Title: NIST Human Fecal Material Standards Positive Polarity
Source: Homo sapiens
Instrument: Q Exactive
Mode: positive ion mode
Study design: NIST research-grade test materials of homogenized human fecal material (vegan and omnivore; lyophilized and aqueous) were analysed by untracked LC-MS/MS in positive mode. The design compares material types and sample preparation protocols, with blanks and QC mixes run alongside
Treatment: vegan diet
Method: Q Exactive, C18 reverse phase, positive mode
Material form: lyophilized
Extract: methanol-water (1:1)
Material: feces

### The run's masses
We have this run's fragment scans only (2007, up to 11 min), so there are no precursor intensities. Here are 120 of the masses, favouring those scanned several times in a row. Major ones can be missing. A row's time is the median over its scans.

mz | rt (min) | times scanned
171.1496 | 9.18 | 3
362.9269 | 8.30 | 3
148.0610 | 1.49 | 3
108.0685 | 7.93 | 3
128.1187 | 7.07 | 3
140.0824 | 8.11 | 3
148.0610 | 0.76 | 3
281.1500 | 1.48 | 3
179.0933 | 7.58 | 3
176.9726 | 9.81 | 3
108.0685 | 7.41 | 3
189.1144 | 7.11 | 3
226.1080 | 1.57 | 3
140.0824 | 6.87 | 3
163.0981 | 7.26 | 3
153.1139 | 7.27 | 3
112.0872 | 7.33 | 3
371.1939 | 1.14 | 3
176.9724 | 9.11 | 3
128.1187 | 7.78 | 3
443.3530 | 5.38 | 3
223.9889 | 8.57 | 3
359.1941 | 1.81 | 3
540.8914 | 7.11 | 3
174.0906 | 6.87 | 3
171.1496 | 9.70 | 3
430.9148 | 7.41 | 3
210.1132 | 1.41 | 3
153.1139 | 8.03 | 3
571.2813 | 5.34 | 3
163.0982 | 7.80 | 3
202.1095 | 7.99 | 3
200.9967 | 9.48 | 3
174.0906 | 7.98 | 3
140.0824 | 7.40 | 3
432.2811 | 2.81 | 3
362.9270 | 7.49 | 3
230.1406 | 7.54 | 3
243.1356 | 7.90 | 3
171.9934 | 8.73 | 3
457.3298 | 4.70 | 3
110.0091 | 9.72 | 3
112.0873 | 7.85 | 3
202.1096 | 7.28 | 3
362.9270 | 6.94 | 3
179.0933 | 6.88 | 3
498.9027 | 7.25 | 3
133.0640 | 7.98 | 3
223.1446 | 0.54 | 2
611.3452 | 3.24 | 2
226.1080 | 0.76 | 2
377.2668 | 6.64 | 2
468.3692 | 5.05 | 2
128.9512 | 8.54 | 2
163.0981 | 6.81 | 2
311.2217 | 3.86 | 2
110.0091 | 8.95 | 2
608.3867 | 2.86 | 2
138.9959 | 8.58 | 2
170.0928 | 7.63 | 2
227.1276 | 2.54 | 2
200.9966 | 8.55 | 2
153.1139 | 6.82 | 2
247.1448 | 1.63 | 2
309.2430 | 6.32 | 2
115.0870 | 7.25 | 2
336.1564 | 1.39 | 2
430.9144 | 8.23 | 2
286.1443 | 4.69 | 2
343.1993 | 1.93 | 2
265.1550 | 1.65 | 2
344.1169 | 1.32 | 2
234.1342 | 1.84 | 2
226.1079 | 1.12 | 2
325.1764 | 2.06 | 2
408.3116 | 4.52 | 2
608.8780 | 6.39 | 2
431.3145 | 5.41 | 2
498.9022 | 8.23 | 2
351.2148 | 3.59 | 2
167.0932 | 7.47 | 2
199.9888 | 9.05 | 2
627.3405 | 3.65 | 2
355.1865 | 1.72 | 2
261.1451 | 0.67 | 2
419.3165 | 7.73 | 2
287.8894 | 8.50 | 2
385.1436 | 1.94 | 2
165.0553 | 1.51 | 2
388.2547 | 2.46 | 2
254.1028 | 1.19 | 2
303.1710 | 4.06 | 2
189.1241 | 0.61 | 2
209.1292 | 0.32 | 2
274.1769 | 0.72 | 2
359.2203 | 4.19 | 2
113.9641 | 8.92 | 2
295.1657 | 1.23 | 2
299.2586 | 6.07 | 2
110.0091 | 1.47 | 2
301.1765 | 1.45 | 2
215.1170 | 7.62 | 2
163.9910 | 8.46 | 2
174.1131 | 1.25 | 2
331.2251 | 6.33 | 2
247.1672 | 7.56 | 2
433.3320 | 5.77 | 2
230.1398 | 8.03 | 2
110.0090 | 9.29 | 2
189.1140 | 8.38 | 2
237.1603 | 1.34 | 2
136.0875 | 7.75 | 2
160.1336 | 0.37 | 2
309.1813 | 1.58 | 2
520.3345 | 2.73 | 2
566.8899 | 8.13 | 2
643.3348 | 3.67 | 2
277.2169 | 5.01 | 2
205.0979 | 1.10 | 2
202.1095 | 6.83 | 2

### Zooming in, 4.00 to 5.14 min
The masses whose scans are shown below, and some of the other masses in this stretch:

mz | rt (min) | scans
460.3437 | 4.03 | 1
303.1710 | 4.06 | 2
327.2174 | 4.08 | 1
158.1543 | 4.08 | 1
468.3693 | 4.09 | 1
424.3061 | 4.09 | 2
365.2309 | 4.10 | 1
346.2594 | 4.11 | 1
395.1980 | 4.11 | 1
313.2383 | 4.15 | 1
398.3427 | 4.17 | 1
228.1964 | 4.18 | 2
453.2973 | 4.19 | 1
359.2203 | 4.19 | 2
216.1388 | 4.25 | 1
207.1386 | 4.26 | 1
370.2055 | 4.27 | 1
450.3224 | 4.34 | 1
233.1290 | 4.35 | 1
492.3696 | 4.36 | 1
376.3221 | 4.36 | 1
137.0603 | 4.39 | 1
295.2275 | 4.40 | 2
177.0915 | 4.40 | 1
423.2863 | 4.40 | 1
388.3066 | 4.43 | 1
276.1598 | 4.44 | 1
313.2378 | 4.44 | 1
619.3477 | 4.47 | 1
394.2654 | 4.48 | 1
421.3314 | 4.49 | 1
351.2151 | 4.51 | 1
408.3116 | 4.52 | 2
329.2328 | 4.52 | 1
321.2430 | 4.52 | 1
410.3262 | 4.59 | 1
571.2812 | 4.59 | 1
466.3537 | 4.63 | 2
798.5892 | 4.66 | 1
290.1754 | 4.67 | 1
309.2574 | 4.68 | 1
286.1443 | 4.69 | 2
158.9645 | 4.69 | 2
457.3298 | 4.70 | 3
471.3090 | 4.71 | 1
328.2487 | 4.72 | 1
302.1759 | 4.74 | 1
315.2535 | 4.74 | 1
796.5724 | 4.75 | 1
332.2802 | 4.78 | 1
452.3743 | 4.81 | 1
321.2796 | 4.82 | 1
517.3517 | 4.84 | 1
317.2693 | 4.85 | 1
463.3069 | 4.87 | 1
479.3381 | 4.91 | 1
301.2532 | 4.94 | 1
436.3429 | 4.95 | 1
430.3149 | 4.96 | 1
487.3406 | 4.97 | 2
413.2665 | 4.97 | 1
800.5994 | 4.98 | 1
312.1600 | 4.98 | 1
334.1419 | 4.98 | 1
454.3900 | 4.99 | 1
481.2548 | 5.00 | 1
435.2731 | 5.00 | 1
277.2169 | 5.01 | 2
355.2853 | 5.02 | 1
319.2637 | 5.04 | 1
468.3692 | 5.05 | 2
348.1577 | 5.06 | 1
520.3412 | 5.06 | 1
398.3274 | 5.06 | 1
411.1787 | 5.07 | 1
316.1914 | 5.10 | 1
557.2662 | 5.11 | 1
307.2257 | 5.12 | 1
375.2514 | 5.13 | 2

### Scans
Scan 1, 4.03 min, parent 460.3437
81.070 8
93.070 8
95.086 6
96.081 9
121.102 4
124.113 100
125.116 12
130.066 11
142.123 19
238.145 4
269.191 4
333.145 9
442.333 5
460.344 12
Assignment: Formula only (level 4): ion C28H46NO4+; adduct uncertain.
Annotated peaks: 460.344 precursor; 442.333 C28H44NO3+ (loss of H2O); 269.191 C19H25O+; 238.145 C13H20NO3+; 142.123 C8H16NO+; 130.066 C9H8N+; 124.113 C8H14N+; 121.102 C9H13+; 96.081 C6H10N+; 95.086 C7H11+; 93.070 C7H9+; 81.070 C6H9+

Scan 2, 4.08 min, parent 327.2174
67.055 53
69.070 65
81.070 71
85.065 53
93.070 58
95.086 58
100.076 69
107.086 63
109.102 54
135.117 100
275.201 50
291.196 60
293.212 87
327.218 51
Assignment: The ion is C18H31O5+.
Annotated peaks: 327.218 precursor; 291.196 C18H27O3+ (loss of 2 H2O); 135.117 C10H15+; 109.102 C8H13+; 107.086 C8H11+; 95.086 C7H11+; 93.070 C7H9+; 85.065 C5H9O+; 81.070 C6H9+; 69.070 C5H9+; 67.055 C5H7+

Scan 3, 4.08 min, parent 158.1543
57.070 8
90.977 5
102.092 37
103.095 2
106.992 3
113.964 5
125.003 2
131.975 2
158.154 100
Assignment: The ion is C9H20NO+.
Annotated peaks: 158.154 precursor; 102.092 C5H12NO+ (loss of C4H8); 57.070 C4H9+

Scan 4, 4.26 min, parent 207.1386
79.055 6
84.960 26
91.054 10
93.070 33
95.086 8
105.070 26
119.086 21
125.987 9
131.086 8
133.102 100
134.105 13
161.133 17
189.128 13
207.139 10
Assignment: The ion is C13H19O2+.
Annotated peaks: 207.139 precursor; 189.128 C13H17O+ (loss of H2O); 161.133 C12H17+ (loss of CH2O2); 133.102 C10H13+ (loss of C3H6O2); 131.086 C10H11+ (loss of C3H8O2); 119.086 C9H11+ (loss of C4H8O2); 105.070 C8H9+; 95.086 C7H11+; 93.070 C7H9+; 91.054 C7H7+; 79.055 C6H7+

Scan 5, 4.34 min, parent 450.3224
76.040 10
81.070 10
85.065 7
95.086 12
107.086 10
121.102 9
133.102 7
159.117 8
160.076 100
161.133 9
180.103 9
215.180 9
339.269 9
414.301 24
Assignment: The ion is C26H44NO5+. Likely class: Steroids and steroid derivatives.
Annotated peaks: 414.301 C26H40NO3+ (loss of 2 H2O); 339.269 C24H35O+; 215.180 C16H23+; 180.103 C10H14NO2+; 161.133 C12H17+; 160.076 C10H10NO+; 159.117 C12H15+; 133.102 C10H13+; 121.102 C9H13+; 107.086 C8H11+; 95.086 C7H11+; 85.065 C5H9O+; 81.070 C6H9+; 76.040 C2H6NO2+

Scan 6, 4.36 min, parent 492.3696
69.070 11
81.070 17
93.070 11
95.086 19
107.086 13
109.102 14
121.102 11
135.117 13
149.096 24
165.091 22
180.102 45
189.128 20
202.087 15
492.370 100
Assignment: The ion is C29H50NO5+.
Annotated peaks: 492.370 precursor; 202.087 C12H12NO2+; 189.128 C13H17O+; 180.102 C10H14NO2+; 165.091 C10H13O2+; 149.096 C10H13O+; 135.117 C10H15+; 121.102 C9H13+; 109.102 C8H13+; 107.086 C8H11+; 95.086 C7H11+; 93.070 C7H9+; 81.070 C6H9+; 69.070 C5H9+

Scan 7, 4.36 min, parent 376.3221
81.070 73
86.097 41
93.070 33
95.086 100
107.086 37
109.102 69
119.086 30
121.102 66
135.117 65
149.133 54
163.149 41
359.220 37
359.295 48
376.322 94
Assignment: C24H42NO2+; most likely C24H41NO2 as [M+H]+. No structure assigned. Likely class: Steroids and steroid derivatives.
Annotated peaks: 376.322 precursor; 359.295 C24H39O2+ (loss of NH3); 163.149 C12H19+; 149.133 C11H17+; 135.117 C10H15+; 121.102 C9H13+; 119.086 C9H11+; 109.102 C8H13+; 107.086 C8H11+; 95.086 C7H11+; 93.070 C7H9+; 86.097 C5H12N+; 81.070 C6H9+
Chance of each structure for C24H41NO2 [M+H]+: CC(CCC(=O)O)C1CCC2C3CCC4CC(N)CCC4(C)C3CCC12C (in silico) (11%); CC(CCC(=O)O)C1C(N)CC2C3CCC4CCCCC4(C)C3CCC21C (4%); CC(C(N)CC(=O)O)C1CCC2C3CCC4CCCCC4(C)C3CCC12C (3%); CC(CCC(=O)ON)C1CCC2C3CCC4CCCCC4(C)C3CCC12C (3%); none of these (79%)

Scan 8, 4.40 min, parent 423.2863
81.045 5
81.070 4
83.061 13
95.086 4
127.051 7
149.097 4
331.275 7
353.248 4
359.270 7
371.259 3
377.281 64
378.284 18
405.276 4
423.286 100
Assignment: C23H39N2O5+; most likely C23H38N2O5 as [M+H]+. No structure assigned.
Annotated peaks: 423.286 precursor; 405.276 C23H37N2O4+ (loss of H2O); 377.281 C22H37N2O3+ (loss of CH2O2); 359.270 C22H35N2O2+ (loss of CH2O2 + H2O); 331.275 C21H35N2O+ (loss of C2H4O4); 149.097 C10H13O+; 127.051 C5H7N2O2+; 95.086 C7H11+; 83.061 C4H7N2+; 81.070 C6H9+; 81.045 C4H5N2+

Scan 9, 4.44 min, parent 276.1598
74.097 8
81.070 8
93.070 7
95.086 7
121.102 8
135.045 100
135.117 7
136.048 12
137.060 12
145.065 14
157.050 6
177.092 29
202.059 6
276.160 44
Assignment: The ion is C16H22NO3+. Likely class: Benzodioxoles.
Annotated peaks: 276.160 precursor; 177.092 C11H13O2+ (loss of C5H9NO); 145.065 C10H9O+; 137.060 C8H9O2+; 135.117 C10H15+; 135.045 C8H7O2+; 121.102 C9H13+; 95.086 C7H11+; 93.070 C7H9+; 81.070 C6H9+; 74.097 C4H12N+

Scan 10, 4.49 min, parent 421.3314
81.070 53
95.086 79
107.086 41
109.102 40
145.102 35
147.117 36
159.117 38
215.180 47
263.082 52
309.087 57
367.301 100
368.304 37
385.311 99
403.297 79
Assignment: The ion is C26H45O4+. Likely class: Steroids and steroid derivatives.
Annotated peaks: 385.311 C26H41O2+ (loss of 2 H2O); 367.301 C26H39O+ (loss of 3 H2O); 215.180 C16H23+; 159.117 C12H15+; 147.117 C11H15+; 145.102 C11H13+; 109.102 C8H13+; 107.086 C8H11+; 95.086 C7H11+; 81.070 C6H9+

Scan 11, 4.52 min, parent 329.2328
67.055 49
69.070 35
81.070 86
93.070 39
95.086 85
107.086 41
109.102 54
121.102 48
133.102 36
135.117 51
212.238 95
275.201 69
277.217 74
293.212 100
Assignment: The ion is C18H33O5+. Likely class: Fatty Acyls.
Annotated peaks: 293.212 C18H29O3+ (loss of 2 H2O); 275.201 C18H27O2+ (loss of 3 H2O); 135.117 C10H15+; 133.102 C10H13+; 121.102 C9H13+; 109.102 C8H13+; 107.086 C8H11+; 95.086 C7H11+; 93.070 C7H9+; 81.070 C6H9+; 69.070 C5H9+; 67.055 C5H7+

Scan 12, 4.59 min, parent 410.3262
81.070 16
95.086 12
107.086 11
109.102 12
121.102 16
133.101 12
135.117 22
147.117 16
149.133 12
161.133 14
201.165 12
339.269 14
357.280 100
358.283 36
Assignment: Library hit: ChenoDeoxyCholic acid; C24H40O4; [M+NH4]+; C1(C(C)CCC(=O)O)CCC2C3C(O)CC4CC(O)CCC4(C)C3CCC12C. Ambiguous: Deoxycholic acid (CC(CCC(=O)O)C1CCC2C3CCC4CC(O)CCC4(C)C3CC(O)C12C) fits too. Compound class: Steroids and steroid derivatives.
Annotated peaks: 357.280 C24H37O2+ (loss of 2 H2O + NH3); 339.269 C24H35O+; 201.165 C15H21+; 161.133 C12H17+; 149.133 C11H17+; 147.117 C11H15+; 135.117 C10H15+; 133.101 C10H13+; 121.102 C9H13+; 109.102 C8H13+; 107.086 C8H11+; 95.086 C7H11+; 81.070 C6H9+

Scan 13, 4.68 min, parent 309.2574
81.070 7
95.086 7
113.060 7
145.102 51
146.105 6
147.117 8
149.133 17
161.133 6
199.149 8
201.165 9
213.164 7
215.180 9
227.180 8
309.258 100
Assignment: The ion is C23H33+. May be an in-source fragment.
Annotated peaks: 309.258 precursor; 227.180 C17H23+ (loss of C6H10); 215.180 C16H23+ (loss of C7H10); 213.164 C16H21+ (loss of C7H12); 201.165 C15H21+; 199.149 C15H19+; 161.133 C12H17+; 149.133 C11H17+; 147.117 C11H15+; 145.102 C11H13+; 95.086 C7H11+; 81.070 C6H9+

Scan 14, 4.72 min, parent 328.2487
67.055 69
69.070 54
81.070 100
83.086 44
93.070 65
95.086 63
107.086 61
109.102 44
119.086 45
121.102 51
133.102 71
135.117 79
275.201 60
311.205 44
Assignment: The ion is C18H34NO4+.
Annotated peaks: 275.201 C18H27O2+ (loss of 2 H2O + NH3); 135.117 C10H15+; 133.102 C10H13+; 121.102 C9H13+; 119.086 C9H11+; 109.102 C8H13+; 107.086 C8H11+; 95.086 C7H11+; 93.070 C7H9+; 83.086 C6H11+; 81.070 C6H9+; 69.070 C5H9+; 67.055 C5H7+

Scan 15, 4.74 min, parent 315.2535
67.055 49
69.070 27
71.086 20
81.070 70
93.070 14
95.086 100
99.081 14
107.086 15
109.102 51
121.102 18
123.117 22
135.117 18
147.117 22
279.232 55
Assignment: Tentatively the lipid FA 18:1;O2 (C18H34O4, [M+H]+).
Annotated peaks: 279.232 C18H31O2+ (loss of 2 H2O); 147.117 C11H15+; 135.117 C10H15+; 123.117 C9H15+; 121.102 C9H13+; 109.102 C8H13+; 107.086 C8H11+; 99.081 C6H11O+; 95.086 C7H11+; 93.070 C7H9+; 81.070 C6H9+; 71.086 C5H11+; 69.070 C5H9+; 67.055 C5H7+

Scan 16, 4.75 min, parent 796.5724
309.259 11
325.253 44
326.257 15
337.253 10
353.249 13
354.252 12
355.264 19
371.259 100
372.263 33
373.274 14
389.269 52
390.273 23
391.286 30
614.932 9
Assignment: Tentative composition C48H78NO8+.
Annotated peaks: 391.286 C24H39O4+; 389.269 C24H37O4+; 373.274 C24H37O3+; 371.259 C24H35O3+; 355.264 C24H35O2+; 353.249 C24H33O2+; 337.253 C24H33O+; 325.253 C23H33O+; 309.259 C23H33+
Chance of each structure for C48H74O8 [M+NH4]+: CC(CCC(=O)O)C1CCC2C3CCC4CC(OC(=O)CCC(C)C5CCC6C7C(O)CC8CC(O)CCC8(C)C7CC(=O)C56C)CCC4(C)C3CC(=O)C12C (in silico) (13%); none of these (87%)

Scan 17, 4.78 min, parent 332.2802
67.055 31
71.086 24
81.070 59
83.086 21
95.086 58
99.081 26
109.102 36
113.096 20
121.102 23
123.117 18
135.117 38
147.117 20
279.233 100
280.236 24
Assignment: Comes out with scan 15, and together they fit one molecule, C18H34O4, as [M+H]+ there and [M+NH4]+ here. So this ion is probably C18H38NO4+.
Annotated peaks: 279.233 C18H31O2+ (loss of 2 H2O + NH3); 147.117 C11H15+; 135.117 C10H15+; 123.117 C9H15+; 121.102 C9H13+; 113.096 C7H13O+; 109.102 C8H13+; 99.081 C6H11O+; 95.086 C7H11+; 83.086 C6H11+; 81.070 C6H9+; 71.086 C5H11+; 67.055 C5H7+

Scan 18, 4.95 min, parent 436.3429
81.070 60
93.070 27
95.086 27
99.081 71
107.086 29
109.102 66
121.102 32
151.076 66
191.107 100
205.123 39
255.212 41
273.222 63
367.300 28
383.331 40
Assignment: C26H46NO4+; most likely C26H42O4 as [M+NH4]+. No structure assigned.
Annotated peaks: 273.222 C19H29O+; 205.123 C13H17O2+; 191.107 C12H15O2+; 151.076 C9H11O2+; 121.102 C9H13+; 109.102 C8H13+; 107.086 C8H11+; 99.081 C6H11O+; 95.086 C7H11+; 93.070 C7H9+; 81.070 C6H9+

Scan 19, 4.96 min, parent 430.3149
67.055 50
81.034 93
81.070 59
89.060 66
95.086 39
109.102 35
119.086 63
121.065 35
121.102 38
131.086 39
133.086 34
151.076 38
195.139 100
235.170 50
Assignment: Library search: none. No formula scored well. Small ions: 151.076 C9H11O2+, 133.086 C6H13O3+, 131.086 C10H11+, 121.102 C9H13+, 121.065 C8H9O+, 119.086 C9H11+, 109.102 C8H13+, 95.086 C7H11+, 89.060 C4H9O2+, 81.070 C6H9+, 81.034 C5H5O+, 67.055 C5H7+. Possible markers: 133.086 (polyethylene glycol unit), 89.060 (polyethylene glycol unit).

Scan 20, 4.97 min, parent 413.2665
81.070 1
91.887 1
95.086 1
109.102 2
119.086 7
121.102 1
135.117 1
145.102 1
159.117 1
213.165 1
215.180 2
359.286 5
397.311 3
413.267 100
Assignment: Tentative composition C24H38NaO4+. This scan alone may not settle the call.
Annotated peaks: 413.267 precursor; 215.180 C16H23+; 213.165 C16H21+; 159.117 C12H15+; 145.102 C11H13+; 135.117 C10H15+; 121.102 C9H13+; 119.086 C9H11+; 109.102 C8H13+; 95.086 C7H11+; 81.070 C6H9+
Chance of each structure for C24H38O4 [M+Na]+: Apocholic acid, CC(CCC(=O)O)C1CCC2=C3CCC4CC(O)CCC4(C)C3CC(O)C21C (24%); none of these (76%)

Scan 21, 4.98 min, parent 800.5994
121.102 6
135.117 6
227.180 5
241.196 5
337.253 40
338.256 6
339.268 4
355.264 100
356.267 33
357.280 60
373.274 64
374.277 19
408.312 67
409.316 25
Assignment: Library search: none. No formula scored well. Small ions: 135.117 C10H15+, 121.102 C9H13+.

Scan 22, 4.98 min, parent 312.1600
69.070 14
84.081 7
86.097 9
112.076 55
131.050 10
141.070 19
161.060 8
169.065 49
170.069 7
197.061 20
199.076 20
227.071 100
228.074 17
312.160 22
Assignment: The ion is C19H22NO3+.
Annotated peaks: 312.160 precursor; 227.071 C14H11O3+ (loss of C5H11N); 199.076 C13H11O2+; 197.061 C13H9O2+; 169.065 C12H9O+; 161.060 C10H9O2+; 141.070 C11H9+; 131.050 C9H7O+; 112.076 C6H10NO+; 86.097 C5H12N+; 84.081 C5H10N+; 69.070 C5H9+

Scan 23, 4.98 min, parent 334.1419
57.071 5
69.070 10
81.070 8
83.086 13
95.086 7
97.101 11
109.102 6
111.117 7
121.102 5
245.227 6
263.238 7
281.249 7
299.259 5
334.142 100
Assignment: Tentative composition C19H21NNaO3+. This ion alone may not settle the call.
Annotated peaks: 334.142 precursor; 121.102 C9H13+; 111.117 C8H15+; 109.102 C8H13+; 97.101 C7H13+; 95.086 C7H11+; 83.086 C6H11+; 81.070 C6H9+; 69.070 C5H9+; 57.071 C4H9+

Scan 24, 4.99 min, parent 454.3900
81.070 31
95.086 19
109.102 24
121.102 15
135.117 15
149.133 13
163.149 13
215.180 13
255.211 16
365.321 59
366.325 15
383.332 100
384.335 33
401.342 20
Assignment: C27H52NO4+; most likely C27H48O4 as [M+NH4]+. No structure assigned. Likely class: Steroids and steroid derivatives.
Annotated peaks: 401.342 C27H45O2+ (loss of 2 H2O + NH3); 383.332 C27H43O+; 365.321 C27H41+; 215.180 C16H23+; 163.149 C12H19+; 149.133 C11H17+; 135.117 C10H15+; 121.102 C9H13+; 109.102 C8H13+; 95.086 C7H11+; 81.070 C6H9+
Chance of each structure for C27H48O4 [M+NH4]+: Cholestane-3,7,12,25-tetrol, CC(CCCC(C)(C)O)C1CCC2C3C(O)CC4CC(O)CCC4(C)C3CC(O)C12C (11%); 5beta-cholestane-3alpha,7alpha,12alpha,26-tetrol, CC(CO)CCCC(C)C1CCC2C3C(O)CC4CC(O)CCC4(C)C3CC(O)C12C (8%); 5beta-cholestane-3alpha,7alpha,12alpha,24-tetrol, CC(C)C(O)CCC(C)C1CCC2C3C(O)CC4CC(O)CCC4(C)C3CC(O)C12C (5%); 5beta-Cholestane-3alpha,7alpha,12alpha,23-tetrol, CC(C)CC(O)CC(C)C1CCC2C3C(O)CC4CC(O)CCC4(C)C3CC(O)C12C (3%); none of these (73%)

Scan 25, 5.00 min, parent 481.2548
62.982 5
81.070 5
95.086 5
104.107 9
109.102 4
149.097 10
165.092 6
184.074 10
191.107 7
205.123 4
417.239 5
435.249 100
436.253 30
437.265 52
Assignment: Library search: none. No formula scored well. Precursor loses CO2 to 437.265, CH2O2 to 435.249. Small ions: 165.092 C10H13O2+, 149.097 C10H13O+, 104.107 C5H14NO+.

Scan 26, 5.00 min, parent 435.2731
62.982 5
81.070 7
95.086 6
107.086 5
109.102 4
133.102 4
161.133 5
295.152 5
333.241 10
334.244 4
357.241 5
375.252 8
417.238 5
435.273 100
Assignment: C23H40NaO6+; most likely C23H40O6 as [M+Na]+. No structure assigned.
Annotated peaks: 435.273 precursor; 375.252 C21H36NaO4+ (loss of C2H4O2); 357.241 C21H34NaO3+ (loss of C2H6O3); 333.241 C19H34NaO3+; 295.152 C14H24NaO5+; 161.133 C12H17+; 133.102 C10H13+; 109.102 C8H13+; 107.086 C8H11+; 95.086 C7H11+; 81.070 C6H9+

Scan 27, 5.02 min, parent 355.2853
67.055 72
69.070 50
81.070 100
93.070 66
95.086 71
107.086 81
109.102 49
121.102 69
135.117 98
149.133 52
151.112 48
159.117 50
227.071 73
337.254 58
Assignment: C21H39O4+; most likely C21H38O4 as [M+H]+. No structure assigned.
Annotated peaks: 159.117 C12H15+; 151.112 C10H15O+; 149.133 C11H17+; 135.117 C10H15+; 121.102 C9H13+; 109.102 C8H13+; 107.086 C8H11+; 95.086 C7H11+; 93.070 C7H9+; 81.070 C6H9+; 69.070 C5H9+; 67.055 C5H7+

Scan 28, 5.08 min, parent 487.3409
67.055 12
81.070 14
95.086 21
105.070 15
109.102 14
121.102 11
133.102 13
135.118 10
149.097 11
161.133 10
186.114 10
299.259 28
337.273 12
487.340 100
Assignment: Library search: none. No formula scored well. Small ions: 161.133 C12H17+, 149.097 C10H13O+, 135.118 C10H15+, 133.102 C10H13+, 121.102 C9H13+, 109.102 C8H13+, 105.070 C8H9+, 95.086 C7H11+, 81.070 C6H9+, 67.055 C5H7+.

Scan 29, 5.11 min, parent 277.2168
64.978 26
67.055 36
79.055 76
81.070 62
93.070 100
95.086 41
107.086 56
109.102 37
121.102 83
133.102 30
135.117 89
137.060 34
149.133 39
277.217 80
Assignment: [M+H-H2O]+ of FA 18:3;O, C18H30O3; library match, given at the level the spectrum supports. Belongs to fatty acid.
Annotated peaks: 277.217 precursor; 149.133 C11H17+; 137.060 C8H9O2+; 135.117 C10H15+; 133.102 C10H13+; 121.102 C9H13+; 109.102 C8H13+; 107.086 C8H11+; 95.086 C7H11+; 93.070 C7H9+; 81.070 C6H9+; 79.055 C6H7+; 67.055 C5H7+

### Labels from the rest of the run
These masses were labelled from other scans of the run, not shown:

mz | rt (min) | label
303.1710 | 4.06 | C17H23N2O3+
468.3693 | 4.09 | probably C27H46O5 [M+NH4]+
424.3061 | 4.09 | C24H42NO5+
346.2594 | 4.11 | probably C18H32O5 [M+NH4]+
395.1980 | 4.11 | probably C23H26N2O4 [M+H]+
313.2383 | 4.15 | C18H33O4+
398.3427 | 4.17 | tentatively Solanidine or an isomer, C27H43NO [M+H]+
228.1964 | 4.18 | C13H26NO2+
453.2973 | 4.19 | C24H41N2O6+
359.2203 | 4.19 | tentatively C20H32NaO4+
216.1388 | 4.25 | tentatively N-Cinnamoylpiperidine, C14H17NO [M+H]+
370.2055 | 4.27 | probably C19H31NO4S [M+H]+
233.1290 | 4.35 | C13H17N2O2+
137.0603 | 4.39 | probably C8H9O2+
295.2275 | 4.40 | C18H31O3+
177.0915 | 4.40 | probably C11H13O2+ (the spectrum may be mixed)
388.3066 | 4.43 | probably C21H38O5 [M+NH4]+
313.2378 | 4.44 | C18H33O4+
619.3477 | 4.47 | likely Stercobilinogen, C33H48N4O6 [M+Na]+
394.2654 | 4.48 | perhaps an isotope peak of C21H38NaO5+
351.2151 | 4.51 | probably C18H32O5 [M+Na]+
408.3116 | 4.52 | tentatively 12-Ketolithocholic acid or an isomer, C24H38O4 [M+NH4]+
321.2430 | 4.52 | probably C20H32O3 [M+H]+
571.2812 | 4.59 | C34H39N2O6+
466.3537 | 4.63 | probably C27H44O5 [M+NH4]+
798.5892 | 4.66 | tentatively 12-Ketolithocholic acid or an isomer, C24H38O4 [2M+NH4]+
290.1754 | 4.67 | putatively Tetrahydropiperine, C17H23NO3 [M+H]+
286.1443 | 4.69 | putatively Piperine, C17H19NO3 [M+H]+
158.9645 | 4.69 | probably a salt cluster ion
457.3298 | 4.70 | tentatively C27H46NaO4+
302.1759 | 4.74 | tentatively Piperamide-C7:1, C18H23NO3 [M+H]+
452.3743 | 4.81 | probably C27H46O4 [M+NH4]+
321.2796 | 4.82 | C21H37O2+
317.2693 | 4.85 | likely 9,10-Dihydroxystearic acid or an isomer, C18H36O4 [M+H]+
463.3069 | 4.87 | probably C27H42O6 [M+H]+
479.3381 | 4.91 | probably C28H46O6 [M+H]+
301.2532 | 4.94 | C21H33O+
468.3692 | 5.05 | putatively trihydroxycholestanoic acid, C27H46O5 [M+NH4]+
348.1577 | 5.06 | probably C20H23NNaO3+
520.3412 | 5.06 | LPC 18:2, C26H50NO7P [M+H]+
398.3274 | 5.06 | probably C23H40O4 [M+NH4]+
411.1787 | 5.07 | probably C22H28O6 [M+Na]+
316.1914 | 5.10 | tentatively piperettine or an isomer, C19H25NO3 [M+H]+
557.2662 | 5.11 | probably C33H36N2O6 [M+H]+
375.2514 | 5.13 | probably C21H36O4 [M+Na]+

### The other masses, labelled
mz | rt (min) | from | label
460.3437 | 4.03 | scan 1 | C28H46NO4+
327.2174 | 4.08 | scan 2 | C18H31O5+
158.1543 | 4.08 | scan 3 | C9H20NO+
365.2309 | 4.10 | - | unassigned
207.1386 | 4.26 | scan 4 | C13H19O2+
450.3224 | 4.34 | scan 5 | C26H44NO5+
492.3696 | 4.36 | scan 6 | C29H50NO5+
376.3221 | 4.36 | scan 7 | probably C24H41NO2 [M+H]+
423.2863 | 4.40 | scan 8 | probably C23H38N2O5 [M+H]+
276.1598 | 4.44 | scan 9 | C16H22NO3+
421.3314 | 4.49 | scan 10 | C26H45O4+
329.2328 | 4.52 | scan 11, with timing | probably [M+H]+ of the molecule that gives 351.2151 (C18H32O5)
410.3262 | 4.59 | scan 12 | putatively ChenoDeoxyCholic acid or an isomer, C24H40O4 [M+NH4]+
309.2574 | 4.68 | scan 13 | probably C23H33+
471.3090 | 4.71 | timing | probably [M+Na]+ of the molecule that gives 466.3537 (C27H44O5)
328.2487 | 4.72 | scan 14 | C18H34NO4+
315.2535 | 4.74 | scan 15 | tentatively FA 18:1;O2, C18H34O4 [M+H]+
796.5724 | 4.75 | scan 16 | tentatively C48H78NO8+
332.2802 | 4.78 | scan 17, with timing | probably [M+NH4]+ of the molecule that gives 315.2535 (tentatively FA 18:1;O2)
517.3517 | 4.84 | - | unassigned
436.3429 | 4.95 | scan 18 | probably C26H42O4 [M+NH4]+
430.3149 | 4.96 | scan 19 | unassigned
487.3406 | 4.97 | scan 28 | unassigned
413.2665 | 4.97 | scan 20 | tentatively C24H38NaO4+
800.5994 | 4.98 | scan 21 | unassigned
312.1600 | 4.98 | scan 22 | C19H22NO3+
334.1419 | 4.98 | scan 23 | tentatively C19H21NNaO3+
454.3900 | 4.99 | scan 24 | probably C27H48O4 [M+NH4]+
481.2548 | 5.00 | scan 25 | unassigned
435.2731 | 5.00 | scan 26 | probably C23H40O6 [M+Na]+
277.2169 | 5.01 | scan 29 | putatively FA 18:3;O, C18H30O3 [M+H-H2O]+
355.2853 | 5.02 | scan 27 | probably C21H38O4 [M+H]+
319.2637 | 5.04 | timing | probably [M+H-2H2O]+ of the molecule that gives 355.2853 (C21H38O4)
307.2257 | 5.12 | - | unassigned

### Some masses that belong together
- At 4.51 min, 2 masses probably come from one molecule, C18H32O5: 351.2151 [M+Na]+ and 329.2328 [M+H]+.
- At 4.63 min, 2 masses probably come from one molecule, C27H44O5: 466.3537 [M+NH4]+ and 471.3090 [M+Na]+.
- At 4.74 min, 2 masses probably come from one molecule, tentatively FA 18:1;O2 (C18H34O4): 315.2535 [M+H]+ and 332.2802 [M+NH4]+.
- At 5.02 min, 2 masses probably come from one molecule, C21H38O4: 355.2853 [M+H]+ and 319.2637 [M+H-2H2O]+.